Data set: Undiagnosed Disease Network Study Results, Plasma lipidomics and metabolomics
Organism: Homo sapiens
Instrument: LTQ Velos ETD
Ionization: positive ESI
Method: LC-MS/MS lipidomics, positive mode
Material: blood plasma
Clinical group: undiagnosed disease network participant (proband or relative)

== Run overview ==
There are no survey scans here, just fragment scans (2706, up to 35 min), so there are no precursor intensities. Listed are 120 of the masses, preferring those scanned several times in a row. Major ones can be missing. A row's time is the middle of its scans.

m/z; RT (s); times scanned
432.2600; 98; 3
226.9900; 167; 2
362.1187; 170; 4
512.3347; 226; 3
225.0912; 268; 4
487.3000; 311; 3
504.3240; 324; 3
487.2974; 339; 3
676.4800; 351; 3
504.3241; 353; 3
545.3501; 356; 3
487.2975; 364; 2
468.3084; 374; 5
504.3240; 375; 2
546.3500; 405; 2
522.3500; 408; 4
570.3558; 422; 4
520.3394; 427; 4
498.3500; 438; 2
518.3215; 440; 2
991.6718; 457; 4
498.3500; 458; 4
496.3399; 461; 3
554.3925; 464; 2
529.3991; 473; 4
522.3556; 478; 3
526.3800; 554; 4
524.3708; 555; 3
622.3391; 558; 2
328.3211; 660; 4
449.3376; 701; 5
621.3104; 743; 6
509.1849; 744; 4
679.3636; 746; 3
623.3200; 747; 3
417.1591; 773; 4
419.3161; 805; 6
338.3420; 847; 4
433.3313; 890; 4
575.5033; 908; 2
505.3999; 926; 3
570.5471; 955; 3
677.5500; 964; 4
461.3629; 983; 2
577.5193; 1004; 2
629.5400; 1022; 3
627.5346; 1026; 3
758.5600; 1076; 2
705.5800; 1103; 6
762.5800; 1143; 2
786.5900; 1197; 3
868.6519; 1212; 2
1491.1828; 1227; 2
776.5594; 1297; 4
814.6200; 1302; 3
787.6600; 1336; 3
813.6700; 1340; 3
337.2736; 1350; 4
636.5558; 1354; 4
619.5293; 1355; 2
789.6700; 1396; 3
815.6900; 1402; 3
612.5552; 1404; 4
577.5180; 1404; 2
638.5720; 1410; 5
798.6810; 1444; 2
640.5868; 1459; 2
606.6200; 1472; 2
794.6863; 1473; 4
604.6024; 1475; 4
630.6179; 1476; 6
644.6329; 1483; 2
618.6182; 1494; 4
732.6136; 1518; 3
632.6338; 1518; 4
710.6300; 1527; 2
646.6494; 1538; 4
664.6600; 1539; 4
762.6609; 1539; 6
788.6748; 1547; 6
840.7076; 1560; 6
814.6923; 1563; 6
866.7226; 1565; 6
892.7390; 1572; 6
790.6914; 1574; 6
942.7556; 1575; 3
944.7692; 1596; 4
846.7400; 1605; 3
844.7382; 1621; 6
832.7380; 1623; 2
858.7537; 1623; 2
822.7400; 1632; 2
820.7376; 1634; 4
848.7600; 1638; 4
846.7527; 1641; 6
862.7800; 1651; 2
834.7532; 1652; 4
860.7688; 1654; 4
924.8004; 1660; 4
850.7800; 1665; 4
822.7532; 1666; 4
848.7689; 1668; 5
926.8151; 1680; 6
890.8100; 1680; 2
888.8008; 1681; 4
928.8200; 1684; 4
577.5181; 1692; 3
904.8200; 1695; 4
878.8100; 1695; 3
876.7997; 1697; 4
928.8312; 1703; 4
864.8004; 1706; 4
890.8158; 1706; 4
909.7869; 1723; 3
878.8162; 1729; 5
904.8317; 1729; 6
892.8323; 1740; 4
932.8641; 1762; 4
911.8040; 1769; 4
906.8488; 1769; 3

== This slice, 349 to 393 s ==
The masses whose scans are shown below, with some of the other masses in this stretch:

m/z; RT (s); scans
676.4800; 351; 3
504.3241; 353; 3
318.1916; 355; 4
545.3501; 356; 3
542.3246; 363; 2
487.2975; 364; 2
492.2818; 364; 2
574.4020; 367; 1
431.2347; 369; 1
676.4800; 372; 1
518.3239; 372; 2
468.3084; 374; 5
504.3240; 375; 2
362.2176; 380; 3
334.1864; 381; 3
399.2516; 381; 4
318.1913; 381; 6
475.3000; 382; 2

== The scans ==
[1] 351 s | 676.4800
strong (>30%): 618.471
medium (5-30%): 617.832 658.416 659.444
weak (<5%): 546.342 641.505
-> Ranked ion formulas (unconfirmed): C39H66NO8+ 0.14. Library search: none.

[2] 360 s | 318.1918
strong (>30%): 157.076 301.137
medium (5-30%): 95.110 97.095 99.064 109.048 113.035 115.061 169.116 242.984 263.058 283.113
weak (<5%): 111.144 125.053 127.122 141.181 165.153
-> Ion formula C15H28NO6+; adduct and structure open. This scan alone may not settle the call. Some main peaks are unassigned, so the spectrum may be mixed.

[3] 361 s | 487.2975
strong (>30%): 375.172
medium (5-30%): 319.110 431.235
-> [M+H]+ of C29H43O4P; best candidate, uncertain: CC(C)(C)c1cc2c(c(C(C)(C)C)c1)OP(=O)(O)Oc1c(cc(C(C)(C)C)cc1C(C)(C)C)C2. Estimated probability 0.54. Class: Organic phosphoric acids and derivatives.
Structure candidates for C29H43O4P [M+H]+, most likely first: CC(C)(C)c1cc2c(c(C(C)(C)C)c1)OP(=O)(O)Oc1c(cc(C(C)(C)C)cc1C(C)(C)C)C2 (0.54); CC(C)(C)c1ccc2c(C(C)(C)C)c1Cc1c(C(C)(C)C)ccc(c1C(C)(C)C)OP(=O)(O)O2 (0.04); COP1(=O)Oc2c(cc(C(C)(C)C)cc2C(C)(C)C)-c2cc(C(C)(C)C)cc(C(C)(C)C)c2O1 (0.04); CC(C)(C)c1cc2c(c(C(C)(C)C)c1)Cc1c(cc(C(C)(C)C)cc1C(C)(C)C)OP(=O)(O)O2 (0.04); something else (0.34)
Peak assignments: 431.235: C25H36O4P+ loss of C4H8; 375.172: C21H28O4P+; 319.110: C17H20O4P+

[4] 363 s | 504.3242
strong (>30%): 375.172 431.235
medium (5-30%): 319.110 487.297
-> Best ion formula, uncertain: C29H47NO4P+. Estimated probability 0.59.
Structure candidates for C29H43O4P [M+NH4]+, most likely first: CC(C)(C)c1cc2c(c(C(C)(C)C)c1)OP(=O)(O)Oc1c(cc(C(C)(C)C)cc1C(C)(C)C)C2 (0.47); something else (0.53)
Peak assignments: 487.297: C29H44O4P+ loss of NH3; 431.235: C25H36O4P+ loss of C4H11N; 375.172: C21H28O4P+; 319.110: C17H20O4P+

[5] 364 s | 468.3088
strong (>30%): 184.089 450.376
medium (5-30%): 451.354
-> Best ion formula, uncertain: C22H47NO7P+. Estimated probability 0.90. Class: Glycerophospholipids. This scan alone may not settle the call.

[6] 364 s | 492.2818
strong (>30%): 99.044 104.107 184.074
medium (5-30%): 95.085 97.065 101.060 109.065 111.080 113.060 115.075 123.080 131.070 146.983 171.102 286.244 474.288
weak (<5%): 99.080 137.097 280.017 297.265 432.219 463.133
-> Small ions: 171.102 C9H15O3+, 131.070 C6H11O3+, 113.060 C6H9O2+, 111.080 C7H11O+, 109.065 C7H9O+, 104.107 C5H14NO+, 101.060 C5H9O2+, 99.044 C5H7O2+, 95.085 C7H11+. Commonly read as 104.107 (choline), though other structures fit. Formula: undetermined. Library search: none.

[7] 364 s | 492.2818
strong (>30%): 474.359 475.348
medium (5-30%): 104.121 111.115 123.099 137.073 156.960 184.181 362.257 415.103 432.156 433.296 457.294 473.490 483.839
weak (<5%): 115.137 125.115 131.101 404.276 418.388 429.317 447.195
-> Best ion formula, uncertain: C23H42NO10+. This scan alone may not settle the call.

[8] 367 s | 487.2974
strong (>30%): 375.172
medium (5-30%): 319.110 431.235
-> [M+H]+ of C29H43O4P; best candidate, uncertain: CC(C)(C)c1cc2c(c(C(C)(C)C)c1)OP(=O)(O)Oc1c(cc(C(C)(C)C)cc1C(C)(C)C)C2. Estimated probability 0.54. Class: Organic phosphoric acids and derivatives.
Structure candidates for C29H43O4P [M+H]+, most likely first: CC(C)(C)c1cc2c(c(C(C)(C)C)c1)OP(=O)(O)Oc1c(cc(C(C)(C)C)cc1C(C)(C)C)C2 (0.54); CC(C)(C)c1ccc2c(C(C)(C)C)c1Cc1c(C(C)(C)C)ccc(c1C(C)(C)C)OP(=O)(O)O2 (0.04); COP1(=O)Oc2c(cc(C(C)(C)C)cc2C(C)(C)C)-c2cc(C(C)(C)C)cc(C(C)(C)C)c2O1 (0.04); CC(C)(C)c1cc2c(c(C(C)(C)C)c1)Cc1c(cc(C(C)(C)C)cc1C(C)(C)C)OP(=O)(O)O2 (0.04); something else (0.34)
Peak assignments: 431.235: C25H36O4P+ loss of C4H8; 375.172: C21H28O4P+; 319.110: C17H20O4P+

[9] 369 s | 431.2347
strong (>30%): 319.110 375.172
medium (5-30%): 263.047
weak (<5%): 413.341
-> Losses from the precursor: C4H8 to 375.172. Ranked ion formulas (unconfirmed): C25H36O4P+ 0.19. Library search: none.

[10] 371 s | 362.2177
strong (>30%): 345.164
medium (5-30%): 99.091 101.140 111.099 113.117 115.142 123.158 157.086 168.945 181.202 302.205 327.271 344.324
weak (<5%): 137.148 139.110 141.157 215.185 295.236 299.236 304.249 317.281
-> Ion formula C17H32NO7+; adduct and structure open. This scan alone may not settle the call.

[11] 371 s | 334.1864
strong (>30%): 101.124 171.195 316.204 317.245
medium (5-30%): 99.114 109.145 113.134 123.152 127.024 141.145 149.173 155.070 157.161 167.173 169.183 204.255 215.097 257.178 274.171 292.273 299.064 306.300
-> Best ion formula, uncertain: C15H28NO7+. This scan alone may not settle the call.

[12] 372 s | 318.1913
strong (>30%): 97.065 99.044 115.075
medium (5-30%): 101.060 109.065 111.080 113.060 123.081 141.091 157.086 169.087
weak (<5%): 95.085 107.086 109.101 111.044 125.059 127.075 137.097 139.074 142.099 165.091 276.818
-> C15H28NO6+; most likely C15H24O6 as [M+NH4]+. No structure assigned. Estimated probability 0.88.
Structure candidates for C15H24O6 [M+NH4]+, most likely first: CC=COC1C(C2COC(C)(C)O2)OC2OC(C)(C)OC21 (0.11); something else (0.89)
Peak assignments: 169.087: C9H13O3+; 157.086: C8H13O3+; 141.091: C8H13O2+; 137.097: C9H13O+; 127.075: C7H11O2+; 125.059: C7H9O2+; 123.081: C8H11O+; 115.075: C6H11O2+; 113.060: C6H9O2+; 111.080: C7H11O+; 111.044: C6H7O2+; 109.065: C7H9O+; 107.086: C8H11+; 101.060: C5H9O2+; 99.044: C5H7O2+; 97.065: C6H9O+; 95.085: C7H11+

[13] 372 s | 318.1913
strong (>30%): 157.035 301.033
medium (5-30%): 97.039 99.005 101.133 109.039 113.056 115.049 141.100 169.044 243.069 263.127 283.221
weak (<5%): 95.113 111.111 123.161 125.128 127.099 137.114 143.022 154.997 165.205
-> Ion formula C15H28NO6+; adduct and structure open. This scan alone may not settle the call. Some main peaks are unassigned, so the spectrum may be mixed.

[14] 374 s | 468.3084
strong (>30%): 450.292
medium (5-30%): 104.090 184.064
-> Best ion formula, uncertain: C22H47NO7P+.

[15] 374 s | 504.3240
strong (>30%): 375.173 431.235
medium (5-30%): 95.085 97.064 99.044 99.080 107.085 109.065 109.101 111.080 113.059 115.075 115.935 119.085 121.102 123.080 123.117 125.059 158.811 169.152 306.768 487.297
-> Best ion formula, uncertain: C29H47NO4P+. Estimated probability 0.59.
Structure candidates for C29H43O4P [M+NH4]+, most likely first: CC(C)(C)c1cc2c(c(C(C)(C)C)c1)OP(=O)(O)Oc1c(cc(C(C)(C)C)cc1C(C)(C)C)C2 (0.47); something else (0.53)
Peak assignments: 487.297: C29H44O4P+ loss of NH3; 431.235: C25H36O4P+ loss of C4H11N; 375.173: C21H28O4P+; 123.117: C9H15+; 123.080: C8H11O+; 121.102: C9H13+; 119.085: C9H11+; 111.080: C7H11O+; 109.101: C8H13+; 109.065: C7H9O+; 107.085: C8H11+; 99.080: C6H11O+; 97.064: C6H9O+; 95.085: C7H11+

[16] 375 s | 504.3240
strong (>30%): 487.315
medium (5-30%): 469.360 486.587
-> Best ion formula, uncertain: C29H47NO4P+. This scan alone may not settle the call. Some main peaks are unassigned, so the spectrum may be mixed.

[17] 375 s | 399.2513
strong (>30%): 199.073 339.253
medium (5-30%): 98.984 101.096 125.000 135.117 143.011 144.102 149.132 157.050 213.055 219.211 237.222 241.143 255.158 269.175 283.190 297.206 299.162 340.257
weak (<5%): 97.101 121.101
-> [M+H]+ of C18H39O7P, probably Tri(butoxyethyl)phosphate, CCCCOCCOP(=O)(OCCOCCCC)OCCOCCCC. Estimated probability 0.82. Class: Organic phosphoric acids and derivatives.
Structure candidates for C18H39O7P [M+H]+, most likely first: Tri(butoxyethyl)phosphate, CCCCOCCOP(=O)(OCCOCCCC)OCCOCCCC (0.82); tris[2-(2-methylpropoxy)ethyl] phosphate, CC(C)COCCOP(=O)(OCCOCC(C)C)OCCOCC(C)C (0.05); tris[1-(2-methylpropoxy)ethyl] phosphate, CC(C)COC(C)OP(=O)(OC(C)OCC(C)C)OC(C)OCC(C)C (0.04); something else (0.09)
Peak assignments: 299.162: C12H28O6P+ (piece *OP(=O)(OCCOCCCC)OCCOCCCC); 297.206: C17H29O4+; 283.190: C16H27O4+; 269.175: C15H25O4+; 237.222: C16H29O+; 219.211: C16H27+; 199.073: C6H16O5P+; 157.050: C7H9O4+; 149.132: C11H17+; 143.011: C2H8O5P+; 135.117: C10H15+; 125.000: C2H6O4P+; 121.101: C9H13+; 101.096: C6H13O+ (piece *CCOCCCC); 98.984: H4O4P+; 97.101: C7H13+

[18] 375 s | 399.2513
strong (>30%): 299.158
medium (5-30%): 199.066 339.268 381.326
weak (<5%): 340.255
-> Best ion formula, uncertain: C18H40O7P+. This scan alone may not settle the call.

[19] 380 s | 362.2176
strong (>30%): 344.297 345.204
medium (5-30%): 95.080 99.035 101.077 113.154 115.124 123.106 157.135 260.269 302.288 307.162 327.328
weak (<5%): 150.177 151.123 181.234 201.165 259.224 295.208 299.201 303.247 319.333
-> Best ion formula, uncertain: C17H32NO7+. This scan alone may not settle the call.

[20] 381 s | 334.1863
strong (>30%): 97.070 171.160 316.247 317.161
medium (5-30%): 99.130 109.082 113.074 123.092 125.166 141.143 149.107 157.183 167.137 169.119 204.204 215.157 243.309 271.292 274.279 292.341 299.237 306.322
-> Best ion formula, uncertain: C15H28NO7+. This scan alone may not settle the call.

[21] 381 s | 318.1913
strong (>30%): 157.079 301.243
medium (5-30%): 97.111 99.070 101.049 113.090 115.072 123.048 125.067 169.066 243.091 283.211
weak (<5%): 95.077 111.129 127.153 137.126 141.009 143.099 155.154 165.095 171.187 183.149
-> Ion formula C15H28NO6+; adduct and structure open. This scan alone may not settle the call. Some main peaks are unassigned, so the spectrum may be mixed.

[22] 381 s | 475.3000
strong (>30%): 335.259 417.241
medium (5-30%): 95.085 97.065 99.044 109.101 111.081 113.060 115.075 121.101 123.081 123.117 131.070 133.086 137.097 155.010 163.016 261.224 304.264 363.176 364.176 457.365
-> Small ions: 137.097 C9H13O+, 133.086 C6H13O3+, 131.070 C6H11O3+, 123.117 C9H15+, 123.081 C8H11O+, 121.101 C9H13+, 115.075 C6H11O2+, 113.060 C6H9O2+, 111.081 C7H11O+, 109.101 C8H13+, 95.085 C7H11+. Formula: undetermined. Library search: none.

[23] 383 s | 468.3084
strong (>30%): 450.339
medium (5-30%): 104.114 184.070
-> Best ion formula, uncertain: C22H47NO7P+. Some main peaks are unassigned, so the spectrum may be mixed.

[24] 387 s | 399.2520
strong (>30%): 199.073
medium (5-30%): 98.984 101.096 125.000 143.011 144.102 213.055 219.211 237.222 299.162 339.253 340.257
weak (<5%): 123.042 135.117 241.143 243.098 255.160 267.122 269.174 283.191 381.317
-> [M+H]+ of C18H39O7P, probably Tri(butoxyethyl)phosphate, CCCCOCCOP(=O)(OCCOCCCC)OCCOCCCC. Estimated probability 0.87. Class: Organic phosphoric acids and derivatives.
Structure candidates for C18H39O7P [M+H]+, most likely first: Tri(butoxyethyl)phosphate, CCCCOCCOP(=O)(OCCOCCCC)OCCOCCCC (0.87); something else (0.13)
Peak assignments: 299.162: C12H28O6P+ (piece *OP(=O)(OCCOCCCC)OCCOCCCC); 283.191: C16H27O4+; 269.174: C15H25O4+; 237.222: C16H29O+; 219.211: C16H27+; 199.073: C6H16O5P+; 143.011: C2H8O5P+; 125.000: C2H6O4P+; 101.096: C6H13O+ (piece *CCOCCCC); 98.984: H4O4P+

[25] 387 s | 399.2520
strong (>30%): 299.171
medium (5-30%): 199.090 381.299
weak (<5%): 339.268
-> Ion formula C18H40O7P+; adduct and structure open. This scan alone may not settle the call. Some main peaks are unassigned, so the spectrum may be mixed.

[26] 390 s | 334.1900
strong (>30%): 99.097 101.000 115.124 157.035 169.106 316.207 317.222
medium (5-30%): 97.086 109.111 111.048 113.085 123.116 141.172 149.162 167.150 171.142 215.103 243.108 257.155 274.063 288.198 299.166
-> Small ions: 115.124 C6H15N2+. Formula: undetermined. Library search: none.

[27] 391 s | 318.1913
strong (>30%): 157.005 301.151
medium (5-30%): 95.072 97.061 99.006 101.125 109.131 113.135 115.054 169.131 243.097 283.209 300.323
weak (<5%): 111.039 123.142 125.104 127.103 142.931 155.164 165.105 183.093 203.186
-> Ion formula C15H28NO6+; adduct and structure open. This scan alone may not settle the call.

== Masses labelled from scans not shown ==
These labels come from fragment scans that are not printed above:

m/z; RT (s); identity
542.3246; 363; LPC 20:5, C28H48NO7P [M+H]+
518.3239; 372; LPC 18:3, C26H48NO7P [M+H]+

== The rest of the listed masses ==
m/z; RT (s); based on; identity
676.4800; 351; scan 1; unlabelled
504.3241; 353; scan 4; tentatively C29H47NO4P+
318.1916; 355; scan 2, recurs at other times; probably C15H28NO6+ (the spectrum may be mixed) (perhaps background, or a peak's tail)
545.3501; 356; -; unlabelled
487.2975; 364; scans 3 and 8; tentatively CC(C)(C)c1cc2c(c(C(C)(C)C)c1)OP(=O)(O)Oc1c(cc(C(C)(C)C)cc1C(C)(C)C)C2, C29H43O4P [M+H]+, usually a lab contaminant
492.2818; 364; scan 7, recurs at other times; tentatively C23H42NO10+ (perhaps background, or a peak's tail)
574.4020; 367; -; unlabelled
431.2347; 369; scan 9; unlabelled
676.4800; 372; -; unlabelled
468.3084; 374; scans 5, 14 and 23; tentatively C22H47NO7P+
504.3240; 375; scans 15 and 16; tentatively C29H47NO4P+
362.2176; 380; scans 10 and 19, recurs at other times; probably C17H32NO7+ (perhaps background, or a peak's tail)
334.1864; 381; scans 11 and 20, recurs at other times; tentatively C15H28NO7+ (perhaps background, or a peak's tail)
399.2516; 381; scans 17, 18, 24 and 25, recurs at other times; likely Tri(butoxyethyl)phosphate, C18H39O7P [M+H]+, usually a lab contaminant (perhaps background, or a peak's tail)
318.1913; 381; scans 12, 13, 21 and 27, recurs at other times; probably C15H24O6 [M+NH4]+ (perhaps background, or a peak's tail)
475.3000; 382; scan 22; unlabelled